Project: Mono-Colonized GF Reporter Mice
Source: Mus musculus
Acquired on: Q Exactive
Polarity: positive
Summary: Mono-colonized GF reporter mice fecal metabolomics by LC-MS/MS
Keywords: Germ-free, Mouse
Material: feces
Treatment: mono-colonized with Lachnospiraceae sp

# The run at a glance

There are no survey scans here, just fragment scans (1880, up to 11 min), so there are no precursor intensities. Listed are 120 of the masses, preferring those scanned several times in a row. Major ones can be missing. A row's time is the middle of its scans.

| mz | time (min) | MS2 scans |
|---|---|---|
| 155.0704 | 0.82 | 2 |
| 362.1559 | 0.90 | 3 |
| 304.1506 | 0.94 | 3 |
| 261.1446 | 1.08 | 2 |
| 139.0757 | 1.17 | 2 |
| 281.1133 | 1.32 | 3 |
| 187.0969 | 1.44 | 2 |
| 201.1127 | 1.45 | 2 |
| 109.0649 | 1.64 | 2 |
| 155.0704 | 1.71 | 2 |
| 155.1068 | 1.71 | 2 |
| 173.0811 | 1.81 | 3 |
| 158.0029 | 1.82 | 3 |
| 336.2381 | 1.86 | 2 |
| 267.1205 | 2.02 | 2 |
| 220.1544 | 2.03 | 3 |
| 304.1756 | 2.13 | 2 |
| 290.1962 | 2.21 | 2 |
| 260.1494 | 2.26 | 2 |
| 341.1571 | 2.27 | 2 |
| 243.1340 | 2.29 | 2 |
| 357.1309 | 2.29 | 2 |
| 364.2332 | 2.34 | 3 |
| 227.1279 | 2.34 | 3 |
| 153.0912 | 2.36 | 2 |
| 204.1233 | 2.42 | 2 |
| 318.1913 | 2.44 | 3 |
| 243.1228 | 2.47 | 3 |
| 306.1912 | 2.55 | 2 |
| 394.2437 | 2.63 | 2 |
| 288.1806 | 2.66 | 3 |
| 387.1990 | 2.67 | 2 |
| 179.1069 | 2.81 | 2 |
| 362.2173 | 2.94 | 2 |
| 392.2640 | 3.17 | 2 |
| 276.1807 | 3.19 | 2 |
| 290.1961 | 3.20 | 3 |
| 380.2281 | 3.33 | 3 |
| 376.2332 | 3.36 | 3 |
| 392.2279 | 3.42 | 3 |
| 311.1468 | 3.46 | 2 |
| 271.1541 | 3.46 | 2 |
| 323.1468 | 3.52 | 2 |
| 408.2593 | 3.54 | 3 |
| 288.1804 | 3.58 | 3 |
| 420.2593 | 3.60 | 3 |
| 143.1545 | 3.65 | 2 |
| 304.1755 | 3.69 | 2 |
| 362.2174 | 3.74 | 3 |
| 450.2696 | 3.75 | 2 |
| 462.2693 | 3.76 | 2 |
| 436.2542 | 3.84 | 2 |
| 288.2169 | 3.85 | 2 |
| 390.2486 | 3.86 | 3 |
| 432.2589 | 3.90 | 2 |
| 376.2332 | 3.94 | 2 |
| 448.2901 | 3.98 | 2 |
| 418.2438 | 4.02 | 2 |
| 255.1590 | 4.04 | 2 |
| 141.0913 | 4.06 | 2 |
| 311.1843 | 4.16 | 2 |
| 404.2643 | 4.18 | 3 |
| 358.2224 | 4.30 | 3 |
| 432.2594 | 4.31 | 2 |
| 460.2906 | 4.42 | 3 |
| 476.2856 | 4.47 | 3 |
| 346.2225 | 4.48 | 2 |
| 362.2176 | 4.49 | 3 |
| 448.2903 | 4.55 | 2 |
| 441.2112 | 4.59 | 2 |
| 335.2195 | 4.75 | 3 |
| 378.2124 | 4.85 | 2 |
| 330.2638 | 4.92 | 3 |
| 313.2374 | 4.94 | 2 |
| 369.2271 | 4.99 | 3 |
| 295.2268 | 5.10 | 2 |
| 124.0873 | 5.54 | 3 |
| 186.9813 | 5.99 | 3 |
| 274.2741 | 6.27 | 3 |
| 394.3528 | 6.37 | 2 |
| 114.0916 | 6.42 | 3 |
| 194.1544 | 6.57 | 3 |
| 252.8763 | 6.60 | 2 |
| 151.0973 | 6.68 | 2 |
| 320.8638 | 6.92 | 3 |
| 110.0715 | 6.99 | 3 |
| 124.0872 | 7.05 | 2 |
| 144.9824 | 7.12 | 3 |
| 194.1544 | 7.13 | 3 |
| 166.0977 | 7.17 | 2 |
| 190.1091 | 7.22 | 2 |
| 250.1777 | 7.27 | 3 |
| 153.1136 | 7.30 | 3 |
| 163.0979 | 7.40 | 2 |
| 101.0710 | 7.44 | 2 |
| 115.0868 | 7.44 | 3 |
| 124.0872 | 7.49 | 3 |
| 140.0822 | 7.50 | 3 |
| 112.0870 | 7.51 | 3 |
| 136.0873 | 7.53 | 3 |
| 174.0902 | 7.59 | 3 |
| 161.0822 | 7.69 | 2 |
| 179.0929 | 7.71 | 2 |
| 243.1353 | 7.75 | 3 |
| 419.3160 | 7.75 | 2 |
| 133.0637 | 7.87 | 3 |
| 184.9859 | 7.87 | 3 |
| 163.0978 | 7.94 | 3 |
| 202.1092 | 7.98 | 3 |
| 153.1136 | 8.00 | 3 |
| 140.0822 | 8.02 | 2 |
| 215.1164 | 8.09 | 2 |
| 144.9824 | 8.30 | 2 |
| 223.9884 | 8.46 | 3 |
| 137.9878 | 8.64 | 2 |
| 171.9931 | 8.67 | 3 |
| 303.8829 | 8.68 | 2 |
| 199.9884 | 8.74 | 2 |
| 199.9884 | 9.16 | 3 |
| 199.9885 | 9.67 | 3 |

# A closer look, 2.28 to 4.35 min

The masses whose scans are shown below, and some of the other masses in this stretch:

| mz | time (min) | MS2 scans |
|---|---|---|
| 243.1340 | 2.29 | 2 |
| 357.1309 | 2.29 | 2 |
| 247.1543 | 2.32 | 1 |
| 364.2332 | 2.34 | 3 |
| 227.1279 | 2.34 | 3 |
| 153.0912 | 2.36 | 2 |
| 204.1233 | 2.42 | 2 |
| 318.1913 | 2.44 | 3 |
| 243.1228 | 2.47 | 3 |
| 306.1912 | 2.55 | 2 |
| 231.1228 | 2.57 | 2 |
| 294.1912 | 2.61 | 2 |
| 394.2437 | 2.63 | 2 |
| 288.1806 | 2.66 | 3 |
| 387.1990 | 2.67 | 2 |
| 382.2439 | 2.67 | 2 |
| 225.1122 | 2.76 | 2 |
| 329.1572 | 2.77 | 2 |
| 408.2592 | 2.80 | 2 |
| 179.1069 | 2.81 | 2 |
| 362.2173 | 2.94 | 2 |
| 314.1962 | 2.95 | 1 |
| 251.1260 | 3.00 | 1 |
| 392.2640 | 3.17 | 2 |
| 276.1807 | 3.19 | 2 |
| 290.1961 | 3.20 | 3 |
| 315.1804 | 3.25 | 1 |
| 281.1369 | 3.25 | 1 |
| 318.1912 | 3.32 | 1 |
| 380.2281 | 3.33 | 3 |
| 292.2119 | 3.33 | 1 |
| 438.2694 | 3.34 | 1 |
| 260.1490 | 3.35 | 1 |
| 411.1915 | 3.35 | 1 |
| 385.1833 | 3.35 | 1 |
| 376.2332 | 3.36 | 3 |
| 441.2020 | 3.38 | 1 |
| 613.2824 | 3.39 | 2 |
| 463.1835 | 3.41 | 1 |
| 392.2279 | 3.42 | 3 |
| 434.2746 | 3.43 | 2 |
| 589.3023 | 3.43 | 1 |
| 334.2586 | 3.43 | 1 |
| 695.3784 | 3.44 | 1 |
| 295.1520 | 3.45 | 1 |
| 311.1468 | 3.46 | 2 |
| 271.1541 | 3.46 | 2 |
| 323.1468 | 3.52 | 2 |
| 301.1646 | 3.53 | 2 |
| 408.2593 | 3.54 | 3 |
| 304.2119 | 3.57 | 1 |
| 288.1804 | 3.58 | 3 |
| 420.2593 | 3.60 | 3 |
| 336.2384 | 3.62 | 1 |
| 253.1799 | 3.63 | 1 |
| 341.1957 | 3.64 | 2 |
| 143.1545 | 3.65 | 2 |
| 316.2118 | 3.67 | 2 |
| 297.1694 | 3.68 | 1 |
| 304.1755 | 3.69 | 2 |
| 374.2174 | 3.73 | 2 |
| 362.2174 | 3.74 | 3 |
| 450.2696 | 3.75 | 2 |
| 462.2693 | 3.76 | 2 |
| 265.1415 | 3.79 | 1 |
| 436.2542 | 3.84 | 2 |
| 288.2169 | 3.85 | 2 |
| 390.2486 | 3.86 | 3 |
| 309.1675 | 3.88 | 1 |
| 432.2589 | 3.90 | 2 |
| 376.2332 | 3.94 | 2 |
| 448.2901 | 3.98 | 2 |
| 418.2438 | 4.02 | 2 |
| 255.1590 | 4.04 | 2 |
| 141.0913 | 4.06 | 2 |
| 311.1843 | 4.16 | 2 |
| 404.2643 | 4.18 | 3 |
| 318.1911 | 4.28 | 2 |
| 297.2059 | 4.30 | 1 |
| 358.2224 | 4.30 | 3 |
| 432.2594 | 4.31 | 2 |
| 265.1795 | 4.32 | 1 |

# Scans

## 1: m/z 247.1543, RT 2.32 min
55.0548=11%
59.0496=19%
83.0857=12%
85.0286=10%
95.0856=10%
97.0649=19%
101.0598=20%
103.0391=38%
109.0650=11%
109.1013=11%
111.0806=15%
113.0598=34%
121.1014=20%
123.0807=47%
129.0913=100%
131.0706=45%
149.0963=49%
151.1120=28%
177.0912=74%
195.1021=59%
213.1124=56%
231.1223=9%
Ion C12H23O5+, likely [M+H]+ of C12H22O5; structure open.
Structure candidates for C12H22O5 [M+H]+, most likely first: CC1CCCC2(O1)OC(CCO)CC(O)C2O 0.10 | none of these 0.90
Fragment ions: 55.0548 C4H7+ | 59.0496 C3H7O+ | 83.0857 C6H11+ | 85.0286 C4H5O2+ | 95.0856 C7H11+ | 97.0649 C6H9O+ | 101.0598 C5H9O2+ | 103.0391 C4H7O3+ | 109.0650 C7H9O+ | 109.1013 C8H13+ | 111.0806 C7H11O+ | 113.0598 C6H9O2+ | 129.0913 C7H13O2+ | 131.0706 C6H11O3+ | 149.0963 C10H13O+ | 151.1120 C10H15O+ | 177.0912 C11H13O2+ | 195.1021 C11H15O3+ | 213.1124 C11H17O4+ | 231.1223 C11H19O5+ (CH4 lost)

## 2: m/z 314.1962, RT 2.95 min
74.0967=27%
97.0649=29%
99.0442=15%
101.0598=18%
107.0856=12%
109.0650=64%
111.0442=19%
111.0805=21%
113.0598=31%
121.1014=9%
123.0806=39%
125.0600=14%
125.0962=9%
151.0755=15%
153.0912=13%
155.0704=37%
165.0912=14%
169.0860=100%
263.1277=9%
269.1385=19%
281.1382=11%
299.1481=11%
Composition C16H28NO5+; not identified further.
Fragment ions: 97.0649 C6H9O+ | 99.0442 C5H7O2+ | 101.0598 C5H9O2+ | 107.0856 C8H11+ | 109.0650 C7H9O+ | 111.0442 C6H7O2+ | 111.0805 C7H11O+ | 113.0598 C6H9O2+ | 125.0600 C7H9O2+ | 125.0962 C8H13O+ | 151.0755 C9H11O2+ | 153.0912 C9H13O2+ | 155.0704 C8H11O3+ | 165.0912 C10H13O2+ | 169.0860 C9H13O3+ | 269.1385 C14H21O5+ (C2H7N lost)

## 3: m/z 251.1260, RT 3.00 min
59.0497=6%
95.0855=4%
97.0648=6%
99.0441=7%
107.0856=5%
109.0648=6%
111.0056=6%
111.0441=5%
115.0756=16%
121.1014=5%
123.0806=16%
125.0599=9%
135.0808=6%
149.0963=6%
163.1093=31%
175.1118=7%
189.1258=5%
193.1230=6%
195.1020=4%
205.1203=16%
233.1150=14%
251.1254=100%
Composition C12H20NaO4+; not identified further.
Fragment ions: 59.0497 C3H7O+ | 95.0855 C7H11+ | 97.0648 C6H9O+ | 99.0441 C5H7O2+ | 107.0856 C8H11+ | 109.0648 C7H9O+ | 111.0056 C3H4NaO3+ | 111.0441 C6H7O2+ | 115.0756 C6H11O2+ | 125.0599 C7H9O2+ | 135.0808 C9H11O+ | 149.0963 C10H13O+ | 163.1093 C9H16NaO+ (C3H4O3 lost) | 175.1118 C12H15O+ | 189.1258 C11H18NaO+ (CH2O3 lost) | 193.1230 C12H17O2+ | 195.1020 C11H15O3+ | 205.1203 C11H18NaO2+ (CH2O2 lost) | 233.1150 C12H18NaO3+ (H2O lost) | 251.1254 C12H20NaO4+ (precursor)

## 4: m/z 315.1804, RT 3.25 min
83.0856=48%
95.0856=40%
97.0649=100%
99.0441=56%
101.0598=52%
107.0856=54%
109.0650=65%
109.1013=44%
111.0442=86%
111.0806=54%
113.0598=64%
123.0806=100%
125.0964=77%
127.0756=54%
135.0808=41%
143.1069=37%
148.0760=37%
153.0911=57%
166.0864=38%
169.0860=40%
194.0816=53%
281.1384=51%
Best ion formula, uncertain: C16H27O6+.
Fragment ions: 83.0856 C6H11+ | 95.0856 C7H11+ | 97.0649 C6H9O+ | 99.0441 C5H7O2+ | 101.0598 C5H9O2+ | 107.0856 C8H11+ | 109.0650 C7H9O+ | 109.1013 C8H13+ | 111.0442 C6H7O2+ | 111.0806 C7H11O+ | 113.0598 C6H9O2+ | 125.0964 C8H13O+ | 127.0756 C7H11O2+ | 135.0808 C9H11O+ | 143.1069 C8H15O2+ | 153.0911 C9H13O2+ | 169.0860 C9H13O3+ | 281.1384 C15H21O5+

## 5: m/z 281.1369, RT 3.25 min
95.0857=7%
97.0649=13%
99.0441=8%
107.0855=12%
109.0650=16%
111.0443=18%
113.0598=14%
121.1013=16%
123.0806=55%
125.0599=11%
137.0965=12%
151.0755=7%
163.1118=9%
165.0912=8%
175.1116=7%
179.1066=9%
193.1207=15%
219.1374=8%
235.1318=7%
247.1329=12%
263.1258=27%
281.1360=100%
Best ion formula, uncertain: C13H22NaO5+. This scan alone may not settle the call.
Fragment ions: 95.0857 C7H11+ | 97.0649 C6H9O+ | 99.0441 C5H7O2+ | 107.0855 C8H11+ | 109.0650 C7H9O+ | 111.0443 C6H7O2+ | 113.0598 C6H9O2+ | 125.0599 C7H9O2+ | 137.0965 C9H13O+ | 151.0755 C9H11O2+ | 163.1118 C11H15O+ | 165.0912 C10H13O2+ | 175.1116 C12H15O+ | 179.1066 C11H15O2+ | 193.1207 C10H18NaO2+ (C3H4O3 lost) | 235.1318 C12H20NaO3+ (CH2O2 lost) | 263.1258 C13H20NaO4+ (H2O lost) | 281.1360 C13H22NaO5+ (precursor)

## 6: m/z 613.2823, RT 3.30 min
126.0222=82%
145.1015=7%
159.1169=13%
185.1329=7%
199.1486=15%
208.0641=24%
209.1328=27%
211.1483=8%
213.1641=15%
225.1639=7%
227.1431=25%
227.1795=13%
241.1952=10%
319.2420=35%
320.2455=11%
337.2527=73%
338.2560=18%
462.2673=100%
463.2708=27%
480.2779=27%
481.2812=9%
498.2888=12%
Composition C26H49N2O10S2+; not identified further. Class: Steroids and steroid derivatives.
Fragment ions: 126.0222 C2H8NO3S+ | 145.1015 C11H13+ | 159.1169 C12H15+ | 185.1329 C14H17+ | 199.1486 C15H19+ | 208.0641 C7H14NO4S+ | 211.1483 C16H19+ | 213.1641 C16H21+ | 225.1639 C17H21+ | 227.1431 C16H19O+ | 227.1795 C17H23+ | 241.1952 C18H25+

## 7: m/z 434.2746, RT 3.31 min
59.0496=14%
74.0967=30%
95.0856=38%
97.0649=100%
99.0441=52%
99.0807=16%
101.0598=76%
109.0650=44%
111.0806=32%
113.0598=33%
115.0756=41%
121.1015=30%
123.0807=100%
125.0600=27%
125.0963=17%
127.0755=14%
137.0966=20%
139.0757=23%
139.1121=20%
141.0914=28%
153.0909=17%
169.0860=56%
Best ion formula, uncertain: C21H40NO8+.
Fragment ions: 59.0496 C3H7O+ | 95.0856 C7H11+ | 97.0649 C6H9O+ | 99.0441 C5H7O2+ | 99.0807 C6H11O+ | 101.0598 C5H9O2+ | 109.0650 C7H9O+ | 111.0806 C7H11O+ | 113.0598 C6H9O2+ | 115.0756 C6H11O2+ | 125.0600 C7H9O2+ | 125.0963 C8H13O+ | 127.0755 C7H11O2+ | 137.0966 C9H13O+ | 139.0757 C8H11O2+ | 139.1121 C9H15O+ | 141.0914 C8H13O2+ | 153.0909 C9H13O2+ | 169.0860 C9H13O3+

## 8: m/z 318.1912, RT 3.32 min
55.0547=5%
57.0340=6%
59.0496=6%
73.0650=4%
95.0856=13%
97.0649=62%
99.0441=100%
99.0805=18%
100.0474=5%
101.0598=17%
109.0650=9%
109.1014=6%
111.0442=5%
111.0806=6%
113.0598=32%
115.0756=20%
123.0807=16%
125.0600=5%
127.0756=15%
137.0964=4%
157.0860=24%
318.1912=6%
Ion C15H28NO6+, likely [M+NH4]+ of C15H24O6; structure open.
Structure candidates for C15H24O6 [M+NH4]+, most likely first: CC=COC1C(C2COC(C)(C)O2)OC2OC(C)(C)OC21 0.11 | none of these 0.89
Fragment ions: 55.0547 C4H7+ | 57.0340 C3H5O+ | 59.0496 C3H7O+ | 73.0650 C4H9O+ | 95.0856 C7H11+ | 97.0649 C6H9O+ | 99.0441 C5H7O2+ | 99.0805 C6H11O+ | 101.0598 C5H9O2+ | 109.0650 C7H9O+ | 109.1014 C8H13+ | 111.0442 C6H7O2+ | 111.0806 C7H11O+ | 113.0598 C6H9O2+ | 115.0756 C6H11O2+ | 125.0600 C7H9O2+ | 127.0756 C7H11O2+ | 137.0964 C9H13O+ | 157.0860 C8H13O3+ | 318.1912 C15H28NO6+ (precursor)

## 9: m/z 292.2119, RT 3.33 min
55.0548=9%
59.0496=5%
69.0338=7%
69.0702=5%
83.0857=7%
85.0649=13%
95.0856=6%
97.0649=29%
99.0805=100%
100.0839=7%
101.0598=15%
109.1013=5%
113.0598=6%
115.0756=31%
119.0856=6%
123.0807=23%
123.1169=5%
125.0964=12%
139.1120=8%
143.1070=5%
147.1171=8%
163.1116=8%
Ion C14H30NO5+, likely [M+NH4]+ of C14H26O5; structure open.
Fragment ions: 55.0548 C4H7+ | 59.0496 C3H7O+ | 69.0338 C4H5O+ | 69.0702 C5H9+ | 83.0857 C6H11+ | 85.0649 C5H9O+ | 95.0856 C7H11+ | 97.0649 C6H9O+ | 99.0805 C6H11O+ | 101.0598 C5H9O2+ | 109.1013 C8H13+ | 113.0598 C6H9O2+ | 115.0756 C6H11O2+ | 119.0856 C9H11+ | 123.1169 C9H15+ | 125.0964 C8H13O+ | 139.1120 C9H15O+ | 143.1070 C8H15O2+ | 147.1171 C11H15+ | 163.1116 C11H15O+

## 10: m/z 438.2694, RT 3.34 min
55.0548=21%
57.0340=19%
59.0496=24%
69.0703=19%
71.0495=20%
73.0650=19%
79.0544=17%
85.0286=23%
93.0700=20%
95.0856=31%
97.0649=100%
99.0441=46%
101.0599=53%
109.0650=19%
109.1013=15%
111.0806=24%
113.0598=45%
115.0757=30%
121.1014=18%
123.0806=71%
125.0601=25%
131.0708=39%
Ion C20H40NO9+, likely [M+NH4]+ of C20H36O9; structure open.
Fragment ions: 55.0548 C4H7+ | 57.0340 C3H5O+ | 59.0496 C3H7O+ | 69.0703 C5H9+ | 71.0495 C4H7O+ | 73.0650 C4H9O+ | 79.0544 C6H7+ | 85.0286 C4H5O2+ | 93.0700 C7H9+ | 95.0856 C7H11+ | 97.0649 C6H9O+ | 99.0441 C5H7O2+ | 101.0599 C5H9O2+ | 109.0650 C7H9O+ | 109.1013 C8H13+ | 111.0806 C7H11O+ | 113.0598 C6H9O2+ | 115.0757 C6H11O2+ | 125.0601 C7H9O2+ | 131.0708 C6H11O3+

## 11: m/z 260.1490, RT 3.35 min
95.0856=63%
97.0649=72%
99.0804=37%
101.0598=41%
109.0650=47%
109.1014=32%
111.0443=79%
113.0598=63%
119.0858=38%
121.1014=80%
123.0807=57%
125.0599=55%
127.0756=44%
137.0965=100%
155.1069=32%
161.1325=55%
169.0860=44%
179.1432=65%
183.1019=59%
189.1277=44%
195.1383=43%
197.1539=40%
Best ion formula, uncertain: C12H22NO5+. This scan alone may not settle the call.
Fragment ions: 95.0856 C7H11+ | 97.0649 C6H9O+ | 99.0804 C6H11O+ | 101.0598 C5H9O2+ | 109.0650 C7H9O+ | 109.1014 C8H13+ | 111.0443 C6H7O2+ | 113.0598 C6H9O2+ | 119.0858 C9H11+ | 125.0599 C7H9O2+ | 127.0756 C7H11O2+ | 137.0965 C9H13O+ | 155.1069 C9H15O2+ | 169.0860 C9H13O3+ (C3H9NO2 lost) | 183.1019 C10H15O3+ (C2H7NO2 lost)

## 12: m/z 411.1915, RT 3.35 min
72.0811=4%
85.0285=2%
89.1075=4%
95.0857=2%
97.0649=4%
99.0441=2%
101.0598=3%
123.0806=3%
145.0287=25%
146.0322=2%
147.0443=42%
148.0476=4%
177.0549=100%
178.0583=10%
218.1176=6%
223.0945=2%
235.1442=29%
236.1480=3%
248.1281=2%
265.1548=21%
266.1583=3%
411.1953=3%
Likely COc1cc(C=CC(=O)NCCCCNC(=O)C=Cc2ccc(O)cc2)ccc1O (C23H26N2O5, [M+H]+). Class: Cinnamic acids and derivatives.
Structure candidates for C23H26N2O5 [M+H]+, most likely first: COc1cc(C=CC(=O)NCCCCNC(=O)C=Cc2ccc(O)cc2)ccc1O 0.71 | Coumaroyl feruloylputrescine, COc1cc(C=CC(=O)N(CCCCN)C(=O)C=Cc2ccc(O)cc2)ccc1O 0.04 | none of these 0.25
Fragment ions: 145.0287 C9H5O2+ | 147.0443 C9H7O2+ coumaroyl acylium | 177.0549 C10H9O3+ feruloyl acylium | 218.1176 C13H16NO2+ (piece *CCCCNC(=O)C=Cc1ccc(O)cc1) | 235.1442 C13H19N2O2+ (piece *NCCCCNC(=O)C=Cc1ccc(O)cc1) | 265.1548 C14H21N2O3+ | 411.1953 C23H27N2O5+ (precursor)

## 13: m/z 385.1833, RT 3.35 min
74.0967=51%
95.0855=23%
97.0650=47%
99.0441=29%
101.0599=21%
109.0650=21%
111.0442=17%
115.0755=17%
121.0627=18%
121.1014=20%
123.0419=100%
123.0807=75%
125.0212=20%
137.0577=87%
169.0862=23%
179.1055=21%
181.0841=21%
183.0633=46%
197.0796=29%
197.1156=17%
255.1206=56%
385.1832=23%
Ion C17H30NaO8+, likely [M+Na]+ of C17H30O8; structure open. This scan alone may not settle the call.
Fragment ions: 95.0855 C7H11+ | 97.0650 C6H9O+ | 99.0441 C5H7O2+ | 101.0599 C5H9O2+ | 109.0650 C7H9O+ | 111.0442 C6H7O2+ | 115.0755 C6H11O2+ | 121.0627 C6H10NaO+ | 123.0419 C5H8NaO2+ | 125.0212 C4H6NaO3+ | 137.0577 C6H10NaO2+ | 169.0862 C9H13O3+ | 179.1055 C9H16NaO2+ | 181.0841 C8H14NaO3+ | 183.0633 C7H12NaO4+ | 197.0796 C8H14NaO4+ | 197.1156 C9H18NaO3+ | 255.1206 C11H20NaO5+ | 385.1832 C17H30NaO8+ (precursor)

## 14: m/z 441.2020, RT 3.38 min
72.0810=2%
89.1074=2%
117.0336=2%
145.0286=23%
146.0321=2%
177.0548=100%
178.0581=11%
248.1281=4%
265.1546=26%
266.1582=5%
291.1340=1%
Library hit: Diferuloyl putrescine; C24H28N2O6; [M+H]+; COc1cc(C=CC(=O)NCCCCNC(=O)C=Cc2ccc(O)c(OC)c2)ccc1O.
Fragment ions: 117.0336 C8H5O+ | 145.0286 C9H5O2+ | 177.0548 C10H9O3+ feruloyl acylium | 248.1281 C14H18NO3+ (piece *CCCCNC(=O)C=Cc1ccc(O)c(OC)c1) | 265.1546 C14H21N2O3+ (piece *NCCCCNC(=O)C=Cc1ccc(O)c(OC)c1) | 291.1340 C15H19N2O4+ (piece *C(=O)NCCCCNC(=O)C=Cc1ccc(O)c(OC)c1)

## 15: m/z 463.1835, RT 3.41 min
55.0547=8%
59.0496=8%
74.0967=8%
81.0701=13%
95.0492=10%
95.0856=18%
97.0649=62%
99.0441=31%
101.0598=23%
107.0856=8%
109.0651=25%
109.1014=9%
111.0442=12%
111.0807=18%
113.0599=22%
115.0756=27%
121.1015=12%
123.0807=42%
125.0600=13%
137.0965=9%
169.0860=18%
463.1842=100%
Elutes with scan 14, and together they fit one molecule, C24H28N2O6, as [M+H]+ there and [M+Na]+ here. Tentatively Diferuloyl putrescine, COc1cc(C=CC(=O)NCCCCNC(=O)C=Cc2ccc(O)c(OC)c2)ccc1O or a related isomer (C24H28N2O6, [M+Na]+). Another ion of the same compound would help confirm this.
Fragment ions: 55.0547 C4H7+ | 59.0496 C3H7O+ | 74.0967 C4H12N+ | 81.0701 C6H9+ | 95.0492 C6H7O+ | 95.0856 C7H11+ | 97.0649 C6H9O+ | 99.0441 C5H7O2+ | 101.0598 C5H9O2+ | 107.0856 C8H11+ | 109.0651 C7H9O+ | 109.1014 C8H13+ | 111.0442 C6H7O2+ | 111.0807 C7H11O+ | 113.0599 C6H9O2+ | 115.0756 C6H11O2+ | 125.0600 C7H9O2+ | 137.0965 C9H13O+ | 169.0860 C9H13O3+ | 463.1842 C24H28N2NaO6+ (precursor)

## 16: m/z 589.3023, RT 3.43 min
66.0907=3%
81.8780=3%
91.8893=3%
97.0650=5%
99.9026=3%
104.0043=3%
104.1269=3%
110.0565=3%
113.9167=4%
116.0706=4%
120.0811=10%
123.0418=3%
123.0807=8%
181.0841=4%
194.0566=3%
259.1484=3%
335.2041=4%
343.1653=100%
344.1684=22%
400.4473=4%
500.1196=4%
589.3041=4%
[M+H]+ of C33H40N4O6; best candidate, uncertain: C=CC1=C(C)C(CC2=NC(=Cc3[nH]c(CC4NC(=O)C(C)=C4CC)c(C)c3CCC(=O)O)C(CCC(=O)O)=C2C)NC1=O.
Structure candidates for C33H40N4O6 [M+H]+, most likely first: C=CC1=C(C)C(CC2=NC(=Cc3[nH]c(CC4NC(=O)C(C)=C4CC)c(C)c3CCC(=O)O)C(CCC(=O)O)=C2C)NC1=O 0.70 | none of these 0.30
Fragment ions: 97.0650 C6H9O+ | 116.0706 C5H10NO2+ | 120.0811 C8H10N+ | 343.1653 C19H23N2O4+ | 589.3041 C33H41N4O6+ (precursor)

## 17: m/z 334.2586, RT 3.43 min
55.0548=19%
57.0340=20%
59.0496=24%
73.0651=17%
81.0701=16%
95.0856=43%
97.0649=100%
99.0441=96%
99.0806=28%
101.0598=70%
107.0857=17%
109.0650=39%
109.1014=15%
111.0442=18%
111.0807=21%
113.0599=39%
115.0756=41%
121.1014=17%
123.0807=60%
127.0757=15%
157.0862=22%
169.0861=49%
Best ion formula, uncertain: C17H36NO5+. Another ion of the same compound would help confirm this.
Fragment ions: 55.0548 C4H7+ | 57.0340 C3H5O+ | 59.0496 C3H7O+ | 73.0651 C4H9O+ | 81.0701 C6H9+ | 95.0856 C7H11+ | 97.0649 C6H9O+ | 99.0441 C5H7O2+ | 99.0806 C6H11O+ | 101.0598 C5H9O2+ | 107.0857 C8H11+ | 109.0650 C7H9O+ | 109.1014 C8H13+ | 111.0442 C6H7O2+ | 111.0807 C7H11O+ | 113.0599 C6H9O2+ | 115.0756 C6H11O2+ | 127.0757 C7H11O2+ | 157.0862 C8H13O3+ | 169.0861 C9H13O3+

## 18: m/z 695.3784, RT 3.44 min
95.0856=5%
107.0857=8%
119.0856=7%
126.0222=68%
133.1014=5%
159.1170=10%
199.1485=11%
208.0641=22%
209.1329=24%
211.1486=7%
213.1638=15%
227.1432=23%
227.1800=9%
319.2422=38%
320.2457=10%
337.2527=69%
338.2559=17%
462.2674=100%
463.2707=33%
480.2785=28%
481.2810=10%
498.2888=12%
Composition C32H59N2O12S+; not identified further.
Fragment ions: 95.0856 C7H11+ | 107.0857 C8H11+ | 119.0856 C9H11+ | 126.0222 C2H8NO3S+ | 133.1014 C10H13+ | 159.1170 C12H15+ | 199.1485 C15H19+ | 208.0641 C7H14NO4S+ | 211.1486 C16H19+ | 213.1638 C16H21+ | 227.1432 C16H19O+ | 227.1800 C17H23+ | 498.2888 C26H44NO6S+

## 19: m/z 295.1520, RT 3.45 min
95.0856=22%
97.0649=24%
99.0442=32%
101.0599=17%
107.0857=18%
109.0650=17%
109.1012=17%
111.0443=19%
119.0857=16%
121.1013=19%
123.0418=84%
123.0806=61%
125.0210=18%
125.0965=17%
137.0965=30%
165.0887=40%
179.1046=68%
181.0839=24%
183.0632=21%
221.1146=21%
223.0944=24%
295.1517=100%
Best ion formula, uncertain: C14H24NaO5+. This scan alone may not settle the call.
Fragment ions: 95.0856 C7H11+ | 97.0649 C6H9O+ | 99.0442 C5H7O2+ | 101.0599 C5H9O2+ | 107.0857 C8H11+ | 109.0650 C7H9O+ | 109.1012 C8H13+ | 111.0443 C6H7O2+ | 119.0857 C9H11+ | 123.0418 C5H8NaO2+ | 125.0210 C4H6NaO3+ | 125.0965 C8H13O+ | 137.0965 C9H13O+ | 165.0887 C8H14NaO2+ | 179.1046 C9H16NaO2+ | 181.0839 C8H14NaO3+ | 183.0632 C7H12NaO4+ | 221.1146 C11H18NaO3+ (C3H6O2 lost) | 223.0944 C10H16NaO4+ (C4H8O lost) | 295.1517 C14H24NaO5+ (precursor)

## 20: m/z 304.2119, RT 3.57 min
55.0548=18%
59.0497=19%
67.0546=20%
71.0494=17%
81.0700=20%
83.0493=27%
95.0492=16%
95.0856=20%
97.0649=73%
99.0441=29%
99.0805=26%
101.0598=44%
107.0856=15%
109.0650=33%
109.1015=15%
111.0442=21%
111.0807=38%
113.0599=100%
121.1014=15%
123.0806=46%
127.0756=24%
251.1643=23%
Best ion formula, uncertain: C15H30NO5+.
Fragment ions: 55.0548 C4H7+ | 59.0497 C3H7O+ | 67.0546 C5H7+ | 71.0494 C4H7O+ | 81.0700 C6H9+ | 83.0493 C5H7O+ | 95.0492 C6H7O+ | 95.0856 C7H11+ | 97.0649 C6H9O+ | 99.0441 C5H7O2+ | 99.0805 C6H11O+ | 101.0598 C5H9O2+ | 107.0856 C8H11+ | 109.0650 C7H9O+ | 109.1015 C8H13+ | 111.0442 C6H7O2+ | 111.0807 C7H11O+ | 113.0599 C6H9O2+ | 127.0756 C7H11O2+ | 251.1643 C15H23O3+ (2 H2O + NH3 lost)

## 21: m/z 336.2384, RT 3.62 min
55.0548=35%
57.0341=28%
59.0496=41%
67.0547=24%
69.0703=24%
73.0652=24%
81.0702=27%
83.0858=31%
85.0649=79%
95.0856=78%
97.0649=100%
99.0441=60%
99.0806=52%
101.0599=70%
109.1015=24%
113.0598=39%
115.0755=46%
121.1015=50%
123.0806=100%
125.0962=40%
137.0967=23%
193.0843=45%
Ion C16H34NO6+, likely [M+NH4]+ of C16H30O6; structure open.
Fragment ions: 55.0548 C4H7+ | 57.0341 C3H5O+ | 59.0496 C3H7O+ | 67.0547 C5H7+ | 69.0703 C5H9+ | 73.0652 C4H9O+ | 81.0702 C6H9+ | 83.0858 C6H11+ | 85.0649 C5H9O+ | 95.0856 C7H11+ | 97.0649 C6H9O+ | 99.0441 C5H7O2+ | 99.0806 C6H11O+ | 101.0599 C5H9O2+ | 109.1015 C8H13+ | 113.0598 C6H9O2+ | 115.0755 C6H11O2+ | 125.0962 C8H13O+ | 137.0967 C9H13O+

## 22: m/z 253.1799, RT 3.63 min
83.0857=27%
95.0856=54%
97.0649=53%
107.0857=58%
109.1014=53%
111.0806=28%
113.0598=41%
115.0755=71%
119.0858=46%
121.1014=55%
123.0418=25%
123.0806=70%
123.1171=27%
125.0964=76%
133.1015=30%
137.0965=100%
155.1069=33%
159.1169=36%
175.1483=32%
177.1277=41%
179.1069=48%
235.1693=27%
Level 3: related to the [M+H]+ ion of Nootkatone, C=C(C)C1CCC2=CC(=O)CC(C)C2(C)C1, with +H2O2 (+34.0055 Da). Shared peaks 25, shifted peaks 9. That gives C15H24O3 ([M+H]+). Treat the relationship as a lead only.
Fragment ions: 83.0857 C6H11+ | 95.0856 C7H11+ | 97.0649 C6H9O+ | 107.0857 C8H11+ | 109.1014 C8H13+ | 111.0806 C7H11O+ | 113.0598 C6H9O2+ | 115.0755 C6H11O2+ | 119.0858 C9H11+ | 123.1171 C9H15+ | 125.0964 C8H13O+ | 133.1015 C10H13+ | 137.0965 C9H13O+ | 155.1069 C9H15O2+ (C6H10O lost) | 159.1169 C12H15+ | 175.1483 C13H19+ (C2H6O3 lost) | 177.1277 C12H17O+ (C3H8O2 lost) | 179.1069 C11H15O2+ (C4H10O lost) | 235.1693 C15H23O2+ (H2O lost)

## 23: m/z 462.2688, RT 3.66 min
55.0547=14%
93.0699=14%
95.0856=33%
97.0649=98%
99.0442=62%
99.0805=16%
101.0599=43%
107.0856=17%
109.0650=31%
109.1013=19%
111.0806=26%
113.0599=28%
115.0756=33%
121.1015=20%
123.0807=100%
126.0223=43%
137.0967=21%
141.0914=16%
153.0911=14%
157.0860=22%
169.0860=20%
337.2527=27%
Composition C26H40NO4S+; not identified further. May be an in-source fragment.
Fragment ions: 55.0547 C4H7+ | 93.0699 C7H9+ | 95.0856 C7H11+ | 97.0649 C6H9O+ | 99.0442 C5H7O2+ | 99.0805 C6H11O+ | 101.0599 C5H9O2+ | 107.0856 C8H11+ | 109.0650 C7H9O+ | 109.1013 C8H13+ | 111.0806 C7H11O+ | 113.0599 C6H9O2+ | 115.0756 C6H11O2+ | 126.0223 C2H8NO3S+ | 137.0967 C9H13O+ | 141.0914 C8H13O2+ | 153.0911 C9H13O2+ | 157.0860 C8H13O3+ | 169.0860 C9H13O3+ | 337.2527 C24H33O+

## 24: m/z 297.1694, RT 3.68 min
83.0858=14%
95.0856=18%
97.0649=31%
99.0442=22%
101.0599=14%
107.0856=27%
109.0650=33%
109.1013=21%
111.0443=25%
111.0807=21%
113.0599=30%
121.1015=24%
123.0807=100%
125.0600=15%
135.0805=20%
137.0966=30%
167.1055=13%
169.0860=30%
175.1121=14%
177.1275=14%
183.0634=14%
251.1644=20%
Composition C16H25O5+; not identified further.
Fragment ions: 83.0858 C6H11+ | 95.0856 C7H11+ | 97.0649 C6H9O+ | 99.0442 C5H7O2+ | 101.0599 C5H9O2+ | 107.0856 C8H11+ | 109.0650 C7H9O+ | 109.1013 C8H13+ | 111.0443 C6H7O2+ | 111.0807 C7H11O+ | 113.0599 C6H9O2+ | 125.0600 C7H9O2+ | 135.0805 C9H11O+ | 137.0966 C9H13O+ | 169.0860 C9H13O3+ | 175.1121 C12H15O+ | 177.1275 C12H17O+ | 251.1644 C15H23O3+ (CH2O2 lost)

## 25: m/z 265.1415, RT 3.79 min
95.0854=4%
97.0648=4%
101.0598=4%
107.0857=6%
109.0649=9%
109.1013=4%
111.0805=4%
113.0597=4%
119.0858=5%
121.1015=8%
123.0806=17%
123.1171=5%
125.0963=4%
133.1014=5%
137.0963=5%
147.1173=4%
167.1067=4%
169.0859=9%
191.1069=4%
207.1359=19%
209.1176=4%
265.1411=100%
Composition C13H22NaO4+; not identified further. Another ion of the same compound would help confirm this.
Fragment ions: 95.0854 C7H11+ | 97.0648 C6H9O+ | 101.0598 C5H9O2+ | 107.0857 C8H11+ | 109.0649 C7H9O+ | 109.1013 C8H13+ | 111.0805 C7H11O+ | 113.0597 C6H9O2+ | 119.0858 C9H11+ | 123.1171 C9H15+ | 125.0963 C8H13O+ | 133.1014 C10H13+ | 137.0963 C9H13O+ | 147.1173 C11H15+ | 167.1067 C10H15O2+ (C3H7NaO2 lost) | 169.0859 C9H13O3+ (C4H9NaO lost) | 191.1069 C12H15O2+ | 207.1359 C11H20NaO2+ (C2H2O2 lost) | 209.1176 C12H17O3+ | 265.1411 C13H22NaO4+ (precursor)

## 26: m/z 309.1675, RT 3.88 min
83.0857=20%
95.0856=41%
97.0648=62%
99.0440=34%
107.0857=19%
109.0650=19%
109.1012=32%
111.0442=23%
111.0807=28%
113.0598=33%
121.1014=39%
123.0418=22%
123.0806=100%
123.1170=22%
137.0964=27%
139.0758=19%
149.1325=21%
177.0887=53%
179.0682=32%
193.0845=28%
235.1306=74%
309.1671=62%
Composition C15H26NaO5+; not identified further. Another ion of the same compound would help confirm this.
Fragment ions: 83.0857 C6H11+ | 95.0856 C7H11+ | 97.0648 C6H9O+ | 99.0440 C5H7O2+ | 107.0857 C8H11+ | 109.0650 C7H9O+ | 109.1012 C8H13+ | 111.0442 C6H7O2+ | 111.0807 C7H11O+ | 113.0598 C6H9O2+ | 123.0418 C5H8NaO2+ | 123.1170 C9H15+ | 137.0964 C9H13O+ | 139.0758 C8H11O2+ | 149.1325 C11H17+ | 177.0887 C9H14NaO2+ | 179.0682 C8H12NaO3+ | 193.0845 C9H14NaO3+ | 235.1306 C12H20NaO3+ (C3H6O2 lost) | 309.1671 C15H26NaO5+ (precursor)

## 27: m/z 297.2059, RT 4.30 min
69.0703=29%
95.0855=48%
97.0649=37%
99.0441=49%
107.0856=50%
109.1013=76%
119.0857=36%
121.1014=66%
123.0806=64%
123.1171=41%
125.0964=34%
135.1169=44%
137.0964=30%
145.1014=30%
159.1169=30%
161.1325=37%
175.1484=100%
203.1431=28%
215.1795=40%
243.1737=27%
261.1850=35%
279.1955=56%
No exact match. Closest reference: 7-methylidene-10-oxo-4-propan-2-ylundec-5-enoic acid, C=C(C=CC(CCC(=O)O)C(C)C)CCC(C)=O ([M+H]+ 253.1798), shifted by +44.0262 (+C2H4O). 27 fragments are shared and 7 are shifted. Likely C17H28O4, observed as [M+H]+. The formula is firmer than the structure.
Fragment ions: 69.0703 C5H9+ | 95.0855 C7H11+ | 97.0649 C6H9O+ | 99.0441 C5H7O2+ | 107.0856 C8H11+ | 109.1013 C8H13+ | 119.0857 C9H11+ | 125.0964 C8H13O+ | 135.1169 C10H15+ | 137.0964 C9H13O+ | 159.1169 C12H15+ | 175.1484 C13H19+ | 203.1431 C14H19O+ | 261.1850 C17H25O2+ (2 H2O lost) | 279.1955 C17H27O3+ (H2O lost)

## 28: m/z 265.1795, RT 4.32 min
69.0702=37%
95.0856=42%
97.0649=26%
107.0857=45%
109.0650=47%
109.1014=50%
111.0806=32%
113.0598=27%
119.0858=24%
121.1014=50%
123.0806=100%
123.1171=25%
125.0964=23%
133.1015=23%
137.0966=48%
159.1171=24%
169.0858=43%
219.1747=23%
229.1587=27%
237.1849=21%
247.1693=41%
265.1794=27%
Composition C16H25O3+; not identified further.
Fragment ions: 69.0702 C5H9+ | 95.0856 C7H11+ | 97.0649 C6H9O+ | 107.0857 C8H11+ | 109.0650 C7H9O+ | 109.1014 C8H13+ | 111.0806 C7H11O+ | 113.0598 C6H9O2+ | 119.0858 C9H11+ | 123.1171 C9H15+ | 125.0964 C8H13O+ | 133.1015 C10H13+ | 137.0966 C9H13O+ | 159.1171 C12H15+ | 169.0858 C9H13O3+ (C7H12 lost) | 219.1747 C15H23O+ (CH2O2 lost) | 229.1587 C16H21O+ (2 H2O lost) | 237.1849 C15H25O2+ (CO lost) | 247.1693 C16H23O2+ (H2O lost) | 265.1794 C16H25O3+ (precursor)

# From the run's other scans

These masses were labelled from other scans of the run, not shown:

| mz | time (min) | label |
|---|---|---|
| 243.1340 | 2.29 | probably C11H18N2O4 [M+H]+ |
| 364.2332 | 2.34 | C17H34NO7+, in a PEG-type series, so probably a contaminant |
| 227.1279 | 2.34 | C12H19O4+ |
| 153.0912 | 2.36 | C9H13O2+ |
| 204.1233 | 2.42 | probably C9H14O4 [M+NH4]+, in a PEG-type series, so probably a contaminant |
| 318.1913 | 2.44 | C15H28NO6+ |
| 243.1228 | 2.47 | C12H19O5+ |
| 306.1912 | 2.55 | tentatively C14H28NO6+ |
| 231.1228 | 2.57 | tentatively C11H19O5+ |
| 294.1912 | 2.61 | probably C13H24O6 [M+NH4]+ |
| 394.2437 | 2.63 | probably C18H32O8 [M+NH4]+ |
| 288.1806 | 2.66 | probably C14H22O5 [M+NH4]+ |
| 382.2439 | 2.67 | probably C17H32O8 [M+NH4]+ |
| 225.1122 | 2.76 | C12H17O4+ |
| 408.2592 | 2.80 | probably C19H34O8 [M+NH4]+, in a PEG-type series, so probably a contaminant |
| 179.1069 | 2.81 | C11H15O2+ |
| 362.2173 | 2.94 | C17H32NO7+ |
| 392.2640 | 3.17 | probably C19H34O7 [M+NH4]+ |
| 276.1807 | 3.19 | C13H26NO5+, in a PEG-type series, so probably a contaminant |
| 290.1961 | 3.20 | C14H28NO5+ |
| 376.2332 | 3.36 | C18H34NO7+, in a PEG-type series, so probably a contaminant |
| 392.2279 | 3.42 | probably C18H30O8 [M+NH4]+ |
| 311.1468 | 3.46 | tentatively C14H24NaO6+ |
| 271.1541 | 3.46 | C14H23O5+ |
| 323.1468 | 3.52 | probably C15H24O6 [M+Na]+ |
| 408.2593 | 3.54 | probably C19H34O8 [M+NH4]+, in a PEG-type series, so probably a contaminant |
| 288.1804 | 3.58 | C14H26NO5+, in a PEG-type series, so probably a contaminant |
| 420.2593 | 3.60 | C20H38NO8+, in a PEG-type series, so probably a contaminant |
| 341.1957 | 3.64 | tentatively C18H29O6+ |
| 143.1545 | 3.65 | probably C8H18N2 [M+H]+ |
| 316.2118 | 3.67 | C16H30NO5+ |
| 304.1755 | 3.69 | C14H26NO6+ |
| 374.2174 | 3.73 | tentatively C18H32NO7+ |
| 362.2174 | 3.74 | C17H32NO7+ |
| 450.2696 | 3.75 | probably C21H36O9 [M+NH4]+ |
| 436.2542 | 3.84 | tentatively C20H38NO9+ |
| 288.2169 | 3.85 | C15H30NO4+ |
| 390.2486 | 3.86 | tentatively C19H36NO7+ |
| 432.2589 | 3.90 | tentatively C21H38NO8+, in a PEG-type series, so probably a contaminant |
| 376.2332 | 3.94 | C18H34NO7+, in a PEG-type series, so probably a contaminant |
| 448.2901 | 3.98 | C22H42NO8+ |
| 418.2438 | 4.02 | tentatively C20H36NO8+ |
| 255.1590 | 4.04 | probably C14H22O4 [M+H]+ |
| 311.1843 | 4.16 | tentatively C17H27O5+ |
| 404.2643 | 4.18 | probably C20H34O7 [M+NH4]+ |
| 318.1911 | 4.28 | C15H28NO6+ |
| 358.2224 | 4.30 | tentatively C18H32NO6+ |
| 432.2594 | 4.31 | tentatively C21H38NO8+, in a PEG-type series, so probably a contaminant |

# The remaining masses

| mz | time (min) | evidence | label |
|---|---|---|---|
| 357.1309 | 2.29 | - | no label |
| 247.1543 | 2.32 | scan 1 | probably C12H22O5 [M+H]+ |
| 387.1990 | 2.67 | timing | probably [M+Na]+ of the molecule that gives 382.2439 (C17H32O8) |
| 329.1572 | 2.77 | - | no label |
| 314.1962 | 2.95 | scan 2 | C16H28NO5+ |
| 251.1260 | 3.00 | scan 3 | C12H20NaO4+ |
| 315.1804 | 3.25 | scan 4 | tentatively C16H27O6+ |
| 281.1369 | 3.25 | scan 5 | tentatively C13H22NaO5+ |
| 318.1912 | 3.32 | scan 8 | probably C15H24O6 [M+NH4]+ |
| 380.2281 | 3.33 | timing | probably [M+NH4]+ of the molecule that gives 385.1833 (C17H30O8) |
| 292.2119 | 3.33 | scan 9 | probably C14H26O5 [M+NH4]+ |
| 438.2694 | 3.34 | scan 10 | probably C20H36O9 [M+NH4]+ |
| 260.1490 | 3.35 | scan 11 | tentatively C12H22NO5+ |
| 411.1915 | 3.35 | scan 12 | likely COc1cc(C=CC(=O)NCCCCNC(=O)C=Cc2ccc(O)cc2)ccc1O, C23H26N2O5 [M+H]+ |
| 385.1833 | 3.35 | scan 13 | probably C17H30O8 [M+Na]+ |
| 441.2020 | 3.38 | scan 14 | putatively Diferuloyl putrescine, C24H28N2O6 [M+H]+ |
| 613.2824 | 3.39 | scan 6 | C26H49N2O10S2+ |
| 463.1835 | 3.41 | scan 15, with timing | probably [M+Na]+ of the molecule that gives 441.2020 (putatively Diferuloyl putrescine) |
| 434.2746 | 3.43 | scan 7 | tentatively C21H40NO8+ |
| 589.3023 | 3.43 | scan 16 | tentatively C=CC1=C(C)C(CC2=NC(=Cc3[nH]c(CC4NC(=O)C(C)=C4CC)c(C)c3CCC(=O)O)C(CCC(=O)O)=C2C)NC1=O, C33H40N4O6 [M+H]+ |
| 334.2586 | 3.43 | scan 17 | tentatively C17H36NO5+ |
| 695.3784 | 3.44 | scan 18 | C32H59N2O12S+ |
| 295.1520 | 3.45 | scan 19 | tentatively C14H24NaO5+ |
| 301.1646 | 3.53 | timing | probably [M+H]+ of the molecule that gives 323.1468 (C15H24O6) |
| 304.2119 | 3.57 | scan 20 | tentatively C15H30NO5+ |
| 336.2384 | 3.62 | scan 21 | probably C16H30O6 [M+NH4]+ |
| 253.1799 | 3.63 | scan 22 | probably C15H24O3 [M+H]+ |
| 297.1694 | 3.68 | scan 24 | C16H25O5+ |
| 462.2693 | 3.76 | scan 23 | probably C26H40NO4S+ |
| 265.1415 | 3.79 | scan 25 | probably C13H22NaO4+ |
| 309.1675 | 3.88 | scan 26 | probably C15H26NaO5+ |
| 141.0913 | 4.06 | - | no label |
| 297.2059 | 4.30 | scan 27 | probably C17H28O4 [M+H]+ |
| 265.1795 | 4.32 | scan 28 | C16H25O3+ |

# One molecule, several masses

- At 2.67 min, 2 masses probably come from one molecule, C17H32O8: 382.2439 [M+NH4]+ and 387.1990 [M+Na]+.
- At 3.35 min, 2 masses probably come from one molecule, C17H30O8: 385.1833 [M+Na]+ and 380.2281 [M+NH4]+.
- At 3.38 min, 2 masses probably come from one molecule, putatively Diferuloyl putrescine (C24H28N2O6): 441.2020 [M+H]+ and 463.1835 [M+Na]+.
- At 3.52 min, 2 masses probably come from one molecule, C15H24O6: 323.1468 [M+Na]+ and 301.1646 [M+H]+.